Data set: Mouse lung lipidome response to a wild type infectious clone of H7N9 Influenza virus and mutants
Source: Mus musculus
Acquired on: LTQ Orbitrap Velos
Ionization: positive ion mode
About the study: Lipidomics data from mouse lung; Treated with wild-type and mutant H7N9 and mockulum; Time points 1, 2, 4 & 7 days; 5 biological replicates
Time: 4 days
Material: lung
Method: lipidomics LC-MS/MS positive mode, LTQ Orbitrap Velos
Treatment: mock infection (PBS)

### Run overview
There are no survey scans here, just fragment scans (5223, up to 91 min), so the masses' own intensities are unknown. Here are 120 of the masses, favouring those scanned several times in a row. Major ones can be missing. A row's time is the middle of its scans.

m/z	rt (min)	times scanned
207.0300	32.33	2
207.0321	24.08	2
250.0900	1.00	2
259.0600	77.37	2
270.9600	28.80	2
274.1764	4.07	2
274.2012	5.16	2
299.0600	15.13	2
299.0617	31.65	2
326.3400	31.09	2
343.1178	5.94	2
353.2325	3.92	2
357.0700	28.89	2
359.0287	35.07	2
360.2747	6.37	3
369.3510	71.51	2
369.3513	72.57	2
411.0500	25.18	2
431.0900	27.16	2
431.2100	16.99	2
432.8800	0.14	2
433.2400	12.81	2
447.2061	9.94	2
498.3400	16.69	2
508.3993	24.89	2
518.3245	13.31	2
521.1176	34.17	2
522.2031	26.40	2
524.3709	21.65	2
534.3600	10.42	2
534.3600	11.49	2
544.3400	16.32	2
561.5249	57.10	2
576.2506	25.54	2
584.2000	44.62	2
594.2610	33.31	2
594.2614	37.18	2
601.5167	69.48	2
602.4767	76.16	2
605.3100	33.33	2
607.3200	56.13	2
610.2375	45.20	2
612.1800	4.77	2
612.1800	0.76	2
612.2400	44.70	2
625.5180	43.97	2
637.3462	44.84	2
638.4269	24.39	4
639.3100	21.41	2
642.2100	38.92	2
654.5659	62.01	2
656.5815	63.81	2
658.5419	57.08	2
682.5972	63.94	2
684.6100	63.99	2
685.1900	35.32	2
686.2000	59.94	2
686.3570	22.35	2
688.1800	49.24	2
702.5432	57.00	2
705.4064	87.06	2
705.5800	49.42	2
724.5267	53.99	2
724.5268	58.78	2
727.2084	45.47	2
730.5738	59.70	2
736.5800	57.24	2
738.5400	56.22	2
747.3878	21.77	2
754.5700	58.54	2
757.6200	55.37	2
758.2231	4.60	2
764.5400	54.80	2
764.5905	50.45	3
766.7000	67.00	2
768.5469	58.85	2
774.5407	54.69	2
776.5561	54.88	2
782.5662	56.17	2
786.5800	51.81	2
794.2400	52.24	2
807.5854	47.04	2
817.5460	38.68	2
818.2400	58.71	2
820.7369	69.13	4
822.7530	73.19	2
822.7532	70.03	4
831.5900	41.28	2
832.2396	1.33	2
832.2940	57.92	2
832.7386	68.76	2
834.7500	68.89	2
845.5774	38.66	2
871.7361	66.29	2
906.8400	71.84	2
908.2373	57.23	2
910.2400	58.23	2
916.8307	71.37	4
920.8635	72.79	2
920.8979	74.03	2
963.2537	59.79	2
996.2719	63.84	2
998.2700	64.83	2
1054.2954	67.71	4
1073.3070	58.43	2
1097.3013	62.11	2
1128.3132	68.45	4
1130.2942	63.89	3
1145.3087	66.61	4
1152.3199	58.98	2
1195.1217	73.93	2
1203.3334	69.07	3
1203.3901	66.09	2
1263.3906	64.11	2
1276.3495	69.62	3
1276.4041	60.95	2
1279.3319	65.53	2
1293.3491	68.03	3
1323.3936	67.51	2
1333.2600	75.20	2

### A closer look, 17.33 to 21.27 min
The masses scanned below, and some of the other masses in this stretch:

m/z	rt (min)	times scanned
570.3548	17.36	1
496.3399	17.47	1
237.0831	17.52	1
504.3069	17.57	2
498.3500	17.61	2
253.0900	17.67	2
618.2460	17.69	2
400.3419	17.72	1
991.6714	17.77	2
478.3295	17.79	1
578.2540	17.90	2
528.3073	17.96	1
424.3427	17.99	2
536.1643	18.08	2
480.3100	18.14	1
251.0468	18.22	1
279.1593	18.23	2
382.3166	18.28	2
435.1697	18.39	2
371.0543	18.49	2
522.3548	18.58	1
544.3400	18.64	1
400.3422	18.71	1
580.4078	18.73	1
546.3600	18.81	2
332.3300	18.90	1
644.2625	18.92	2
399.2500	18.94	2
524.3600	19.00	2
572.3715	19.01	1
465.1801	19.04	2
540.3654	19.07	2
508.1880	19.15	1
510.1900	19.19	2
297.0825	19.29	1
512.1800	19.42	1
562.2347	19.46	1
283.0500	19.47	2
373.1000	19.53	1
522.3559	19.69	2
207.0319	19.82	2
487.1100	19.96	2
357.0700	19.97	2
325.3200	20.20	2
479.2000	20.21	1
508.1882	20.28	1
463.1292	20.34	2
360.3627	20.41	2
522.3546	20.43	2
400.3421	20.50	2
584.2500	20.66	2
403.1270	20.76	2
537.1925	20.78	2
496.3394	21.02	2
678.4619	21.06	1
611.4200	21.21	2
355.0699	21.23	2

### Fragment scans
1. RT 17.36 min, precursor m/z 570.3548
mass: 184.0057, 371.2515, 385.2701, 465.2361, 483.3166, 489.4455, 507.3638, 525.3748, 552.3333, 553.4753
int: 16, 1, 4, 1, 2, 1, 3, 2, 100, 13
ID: The ion is C30H53NO7P+. A better scan would help confirm this. Much of the strong signal is not assigned to this ion.

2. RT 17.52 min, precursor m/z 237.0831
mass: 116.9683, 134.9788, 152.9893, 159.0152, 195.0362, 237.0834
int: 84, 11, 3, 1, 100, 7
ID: Likely inorganic or metal-containing ion. Confidence 0.93.

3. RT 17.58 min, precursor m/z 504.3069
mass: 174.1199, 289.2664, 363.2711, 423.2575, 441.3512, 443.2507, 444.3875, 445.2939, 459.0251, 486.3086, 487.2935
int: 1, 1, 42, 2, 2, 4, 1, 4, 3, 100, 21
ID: The ion is C25H47NO7P+. A better scan would help confirm this. Much of the strong signal is not assigned to this ion.

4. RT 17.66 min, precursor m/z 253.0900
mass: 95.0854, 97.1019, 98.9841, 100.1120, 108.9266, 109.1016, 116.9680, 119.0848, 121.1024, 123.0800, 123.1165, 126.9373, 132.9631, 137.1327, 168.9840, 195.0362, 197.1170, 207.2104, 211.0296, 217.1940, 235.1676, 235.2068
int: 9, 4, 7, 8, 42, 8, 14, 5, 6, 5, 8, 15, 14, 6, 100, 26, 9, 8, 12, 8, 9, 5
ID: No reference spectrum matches. No formula scored well. By mass alone: 123.1165 C9H15+, 109.1016 C8H13+, 95.0854 C7H11+.

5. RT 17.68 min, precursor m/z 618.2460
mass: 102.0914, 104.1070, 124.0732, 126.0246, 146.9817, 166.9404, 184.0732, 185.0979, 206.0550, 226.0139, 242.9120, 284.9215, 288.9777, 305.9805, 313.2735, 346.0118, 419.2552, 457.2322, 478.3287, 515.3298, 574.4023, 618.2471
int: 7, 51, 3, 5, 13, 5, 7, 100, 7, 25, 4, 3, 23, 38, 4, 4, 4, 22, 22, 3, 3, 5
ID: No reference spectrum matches. No formula scored well. By mass alone: 104.1070 C5H14NO+, 102.0914 C5H12NO+. Often a marker: 104.1070 (choline); isomers are possible.

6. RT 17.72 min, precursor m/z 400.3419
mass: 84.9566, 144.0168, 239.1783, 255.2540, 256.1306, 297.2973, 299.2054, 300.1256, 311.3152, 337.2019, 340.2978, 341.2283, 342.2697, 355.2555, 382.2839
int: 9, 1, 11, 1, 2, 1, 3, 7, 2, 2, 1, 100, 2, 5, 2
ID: The ion is C23H46NO4+. A better scan would help confirm this. Much of the strong signal is not assigned to this ion.

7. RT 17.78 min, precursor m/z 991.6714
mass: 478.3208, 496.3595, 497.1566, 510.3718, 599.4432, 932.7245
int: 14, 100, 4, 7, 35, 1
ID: The ion is C48H101N2O14P2+. A better scan would help confirm this. Confidence 0.96.
Peaks: m/z 478.3208 C24H50NO4P2+

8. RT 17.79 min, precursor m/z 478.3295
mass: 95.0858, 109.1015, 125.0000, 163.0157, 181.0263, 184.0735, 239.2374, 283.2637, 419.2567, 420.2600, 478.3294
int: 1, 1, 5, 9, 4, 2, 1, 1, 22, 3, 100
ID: Probably LPC O-16:2, C24H48NO6P, as [M+H]+. Confidence 0.74.
Peaks: m/z 125.0000 C2H6O4P+; m/z 163.0157 C5H8O4P+; m/z 181.0263 C5H10O5P+; m/z 184.0735 C5H15NO4P+; m/z 239.2374 C16H31O+; m/z 283.2637 C18H35O2+; m/z 419.2567 C21H40O6P+ (loss of C3H9N); m/z 478.3294 precursor

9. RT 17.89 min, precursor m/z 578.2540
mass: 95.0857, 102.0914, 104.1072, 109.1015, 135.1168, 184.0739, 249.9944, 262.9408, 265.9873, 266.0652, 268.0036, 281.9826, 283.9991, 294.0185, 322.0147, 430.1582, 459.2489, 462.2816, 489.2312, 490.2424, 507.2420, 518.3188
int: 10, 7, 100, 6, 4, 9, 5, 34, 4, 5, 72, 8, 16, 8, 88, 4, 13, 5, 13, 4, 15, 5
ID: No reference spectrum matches. No formula scored well. By mass alone: 109.1015 C8H13+, 104.1072 C5H14NO+, 102.0914 C5H12NO+, 95.0857 C7H11+. Often a marker: 104.1072 (choline); isomers are possible.

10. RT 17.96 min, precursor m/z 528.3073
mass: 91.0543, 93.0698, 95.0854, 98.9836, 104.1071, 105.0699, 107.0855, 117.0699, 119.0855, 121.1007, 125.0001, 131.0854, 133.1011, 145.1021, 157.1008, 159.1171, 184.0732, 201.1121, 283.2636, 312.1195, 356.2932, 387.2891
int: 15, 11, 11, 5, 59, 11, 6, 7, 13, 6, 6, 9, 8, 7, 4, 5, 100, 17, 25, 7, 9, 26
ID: Tentative composition C27H47NO7P+. The call may need more than this one scan. Confidence 0.52.
Peaks: m/z 91.0543 C7H7+; m/z 93.0698 C7H9+; m/z 95.0854 C7H11+; m/z 98.9836 H4O4P+; m/z 104.1071 C5H14NO+; m/z 105.0699 C8H9+; m/z 107.0855 C8H11+; m/z 117.0699 C9H9+; m/z 119.0855 C9H11+; m/z 121.1007 C9H13+; m/z 125.0001 C2H6O4P+; m/z 131.0854 C10H11+; m/z 133.1011 C10H13+; m/z 145.1021 C11H13+; m/z 157.1008 C12H13+; m/z 159.1171 C12H15+; m/z 184.0732 C5H15NO4P+; m/z 201.1121 C10H17O4+; m/z 283.2636 C18H35O2+; m/z 312.1195 C11H23NO7P+; m/z 356.2932 C24H38NO+; m/z 387.2891 C25H39O3+

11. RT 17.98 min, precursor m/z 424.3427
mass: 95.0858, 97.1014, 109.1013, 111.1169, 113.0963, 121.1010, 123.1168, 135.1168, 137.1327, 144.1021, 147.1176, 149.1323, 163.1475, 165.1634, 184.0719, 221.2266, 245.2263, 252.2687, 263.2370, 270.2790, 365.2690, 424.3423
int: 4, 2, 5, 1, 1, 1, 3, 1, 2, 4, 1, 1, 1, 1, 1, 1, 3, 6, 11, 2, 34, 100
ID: Tentative composition C25H46NO4+. Confidence 0.69. Likely class: Fatty Acyls.
Peaks: m/z 95.0858 C7H11+; m/z 97.1014 C7H13+; m/z 109.1013 C8H13+; m/z 123.1168 C9H15+; m/z 137.1327 C10H17+; m/z 144.1021 C7H14NO2+; m/z 245.2263 C18H29+; m/z 252.2687 C17H34N+; m/z 263.2370 C18H31O+; m/z 270.2790 C17H36NO+; m/z 365.2690 C22H37O4+ (loss of C3H9N); m/z 424.3423 precursor

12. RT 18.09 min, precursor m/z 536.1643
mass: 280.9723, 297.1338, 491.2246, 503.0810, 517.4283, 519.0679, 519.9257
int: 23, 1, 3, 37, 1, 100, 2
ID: Likely siloxane background ion. A better scan would help confirm this. Confidence 0.93.

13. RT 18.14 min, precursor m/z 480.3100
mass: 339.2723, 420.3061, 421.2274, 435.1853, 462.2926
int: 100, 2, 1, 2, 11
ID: Tentative composition C23H47NO7P+. A better scan would help confirm this.

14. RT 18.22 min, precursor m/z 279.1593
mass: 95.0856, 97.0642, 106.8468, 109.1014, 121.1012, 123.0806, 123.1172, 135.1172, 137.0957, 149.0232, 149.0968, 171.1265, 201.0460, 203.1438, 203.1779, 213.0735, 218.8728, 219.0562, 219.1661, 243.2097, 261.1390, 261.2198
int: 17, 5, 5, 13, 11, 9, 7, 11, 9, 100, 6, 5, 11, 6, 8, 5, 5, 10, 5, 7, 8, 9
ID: C16H23O4+; most likely C16H22O4 as [M+H]+. No structure assigned. Confidence 0.83.
Peaks: m/z 95.0856 C7H11+; m/z 97.0642 C6H9O+; m/z 109.1014 C8H13+; m/z 121.1012 C9H13+; m/z 123.0806 C8H11O+; m/z 123.1172 C9H15+; m/z 135.1172 C10H15+; m/z 137.0957 C9H13O+; m/z 149.0232 C8H5O3+; m/z 149.0968 C10H13O+; m/z 203.1438 C14H19O+ (loss of C2H4O3)
Candidates for C16H22O4 [M+H]+, with the chance of each: Dibutyl phthalate, CCCCOC(=O)c1ccccc1C(=O)OCCCC 9%; Diisobutyl phthalate, CC(C)COC(=O)c1ccccc1C(=O)OCC(C)C 3%; other 88%

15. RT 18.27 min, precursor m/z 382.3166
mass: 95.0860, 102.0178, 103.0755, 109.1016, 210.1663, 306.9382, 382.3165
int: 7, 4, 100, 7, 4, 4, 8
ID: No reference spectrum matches. No formula scored well. By mass alone: 109.1016 C8H13+, 103.0755 C5H11O2+, 95.0860 C7H11+.

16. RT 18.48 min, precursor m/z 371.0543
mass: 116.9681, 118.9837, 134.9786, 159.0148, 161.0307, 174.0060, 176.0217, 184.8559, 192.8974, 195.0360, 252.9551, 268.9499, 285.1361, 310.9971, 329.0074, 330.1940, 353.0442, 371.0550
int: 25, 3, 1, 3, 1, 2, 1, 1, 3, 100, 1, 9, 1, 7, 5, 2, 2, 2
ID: Likely metal adduct ion. Confidence 0.78.

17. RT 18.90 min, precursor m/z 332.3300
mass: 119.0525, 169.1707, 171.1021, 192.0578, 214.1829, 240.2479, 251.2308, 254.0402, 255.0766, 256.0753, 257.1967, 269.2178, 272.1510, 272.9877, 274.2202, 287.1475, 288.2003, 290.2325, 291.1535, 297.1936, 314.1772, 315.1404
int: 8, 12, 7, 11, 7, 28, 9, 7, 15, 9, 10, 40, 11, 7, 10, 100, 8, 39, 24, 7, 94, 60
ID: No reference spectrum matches. No formula scored well.

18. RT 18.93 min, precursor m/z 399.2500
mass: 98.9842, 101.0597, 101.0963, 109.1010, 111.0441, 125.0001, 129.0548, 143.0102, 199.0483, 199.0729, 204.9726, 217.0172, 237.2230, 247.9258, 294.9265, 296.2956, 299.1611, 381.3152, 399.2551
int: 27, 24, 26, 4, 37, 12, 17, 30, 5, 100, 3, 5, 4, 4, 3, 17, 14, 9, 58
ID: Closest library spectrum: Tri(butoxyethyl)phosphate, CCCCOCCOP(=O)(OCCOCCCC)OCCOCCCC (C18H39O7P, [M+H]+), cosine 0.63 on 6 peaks; too weak to name it. Candidate ion formulas, none certain: C18H40O7P+, score 0.77; C23H36NaO4+, score 0.16. If right, neutral C18H39O7P, [M+H]+. Under C18H40O7P+: peaks explained: 299.1611 C12H28O6P+, 199.0729 C6H16O5P+, 143.0102 C2H8O5P+, 129.0548 C6H9O3+, 125.0001 C2H6O4P+, 111.0441 C6H7O2+, 109.1010 C8H13+, 101.0963 C6H13O+, 101.0597 C5H9O2+, 98.9842 H4O4P+.

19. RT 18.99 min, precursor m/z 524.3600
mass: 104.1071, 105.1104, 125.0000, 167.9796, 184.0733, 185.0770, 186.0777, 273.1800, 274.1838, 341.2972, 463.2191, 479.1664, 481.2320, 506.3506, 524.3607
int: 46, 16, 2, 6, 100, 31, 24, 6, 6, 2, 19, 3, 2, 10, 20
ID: Tentative composition C26H53NO7P+. The selected precursor is its M+2 isotope peak. Confidence 0.75.

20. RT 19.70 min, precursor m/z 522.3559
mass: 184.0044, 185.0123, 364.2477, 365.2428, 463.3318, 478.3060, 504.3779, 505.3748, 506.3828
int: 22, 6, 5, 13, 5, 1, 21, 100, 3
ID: Tentative composition C26H53NO7P+. Much of the strong signal is not assigned to this ion.

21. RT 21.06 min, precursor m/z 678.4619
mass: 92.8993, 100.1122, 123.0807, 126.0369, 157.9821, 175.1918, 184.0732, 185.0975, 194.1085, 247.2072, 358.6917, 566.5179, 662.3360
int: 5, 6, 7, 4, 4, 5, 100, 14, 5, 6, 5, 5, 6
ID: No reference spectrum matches. No formula scored well. By mass alone: 123.0807 C8H11O+, 100.1122 C6H14N+.

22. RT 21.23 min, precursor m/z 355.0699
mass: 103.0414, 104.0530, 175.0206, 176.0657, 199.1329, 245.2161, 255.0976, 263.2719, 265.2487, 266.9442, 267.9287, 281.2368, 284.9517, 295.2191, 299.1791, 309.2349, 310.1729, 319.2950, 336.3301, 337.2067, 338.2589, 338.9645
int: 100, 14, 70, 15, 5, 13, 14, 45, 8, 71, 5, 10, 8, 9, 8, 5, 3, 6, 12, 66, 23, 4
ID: Likely siloxane background ion. A better scan would help confirm this. Confidence 0.93.

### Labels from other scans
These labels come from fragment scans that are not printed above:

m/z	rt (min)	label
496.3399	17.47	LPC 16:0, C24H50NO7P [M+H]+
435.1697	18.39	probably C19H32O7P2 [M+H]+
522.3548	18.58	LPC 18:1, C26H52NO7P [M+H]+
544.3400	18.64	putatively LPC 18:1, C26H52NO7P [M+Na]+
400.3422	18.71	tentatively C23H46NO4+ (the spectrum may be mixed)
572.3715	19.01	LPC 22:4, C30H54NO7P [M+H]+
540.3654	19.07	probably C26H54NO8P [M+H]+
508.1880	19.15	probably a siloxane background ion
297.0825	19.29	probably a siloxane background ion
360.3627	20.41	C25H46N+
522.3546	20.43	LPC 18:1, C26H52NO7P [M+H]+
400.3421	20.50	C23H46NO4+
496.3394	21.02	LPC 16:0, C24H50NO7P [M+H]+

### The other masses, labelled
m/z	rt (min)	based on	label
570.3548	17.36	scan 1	probably C30H53NO7P+ (the spectrum may be mixed)
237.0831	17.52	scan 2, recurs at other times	probably an inorganic or metal-containing ion (perhaps background, or a peak's tail)
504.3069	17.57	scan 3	probably C25H47NO7P+ (the spectrum may be mixed)
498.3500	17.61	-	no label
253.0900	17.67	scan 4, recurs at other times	no label (perhaps background, or a peak's tail)
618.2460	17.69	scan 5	no label
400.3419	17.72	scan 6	probably C23H46NO4+ (the spectrum may be mixed)
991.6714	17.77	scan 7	probably C48H101N2O14P2+
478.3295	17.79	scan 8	likely LPC O-16:2, C24H48NO6P [M+H]+
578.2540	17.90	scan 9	no label
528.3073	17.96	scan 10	tentatively C27H47NO7P+
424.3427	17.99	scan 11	tentatively C25H46NO4+
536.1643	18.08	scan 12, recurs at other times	probably a siloxane background ion (perhaps background, or a peak's tail)
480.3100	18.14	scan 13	tentatively C23H47NO7P+
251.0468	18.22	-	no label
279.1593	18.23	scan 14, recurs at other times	probably C16H22O4 [M+H]+ (perhaps background, or a peak's tail)
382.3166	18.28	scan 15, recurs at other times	no label (perhaps background, or a peak's tail)
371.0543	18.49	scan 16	probably a metal adduct ion
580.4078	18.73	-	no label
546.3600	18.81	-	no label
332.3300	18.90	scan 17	no label
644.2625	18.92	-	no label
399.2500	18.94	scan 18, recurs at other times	no label (perhaps background, or a peak's tail)
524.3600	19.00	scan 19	perhaps an isotope peak of C26H53NO7P+
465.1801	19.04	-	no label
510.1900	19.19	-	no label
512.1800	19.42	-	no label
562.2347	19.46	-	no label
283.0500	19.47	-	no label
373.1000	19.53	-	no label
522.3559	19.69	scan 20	tentatively C26H53NO7P+ (the spectrum may be mixed)
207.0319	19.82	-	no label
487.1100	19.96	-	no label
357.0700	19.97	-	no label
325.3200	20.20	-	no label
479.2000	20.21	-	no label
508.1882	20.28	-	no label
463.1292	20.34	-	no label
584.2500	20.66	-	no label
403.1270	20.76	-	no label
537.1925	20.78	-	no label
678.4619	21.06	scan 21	no label
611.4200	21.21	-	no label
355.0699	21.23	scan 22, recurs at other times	probably a siloxane background ion (perhaps background, or a peak's tail)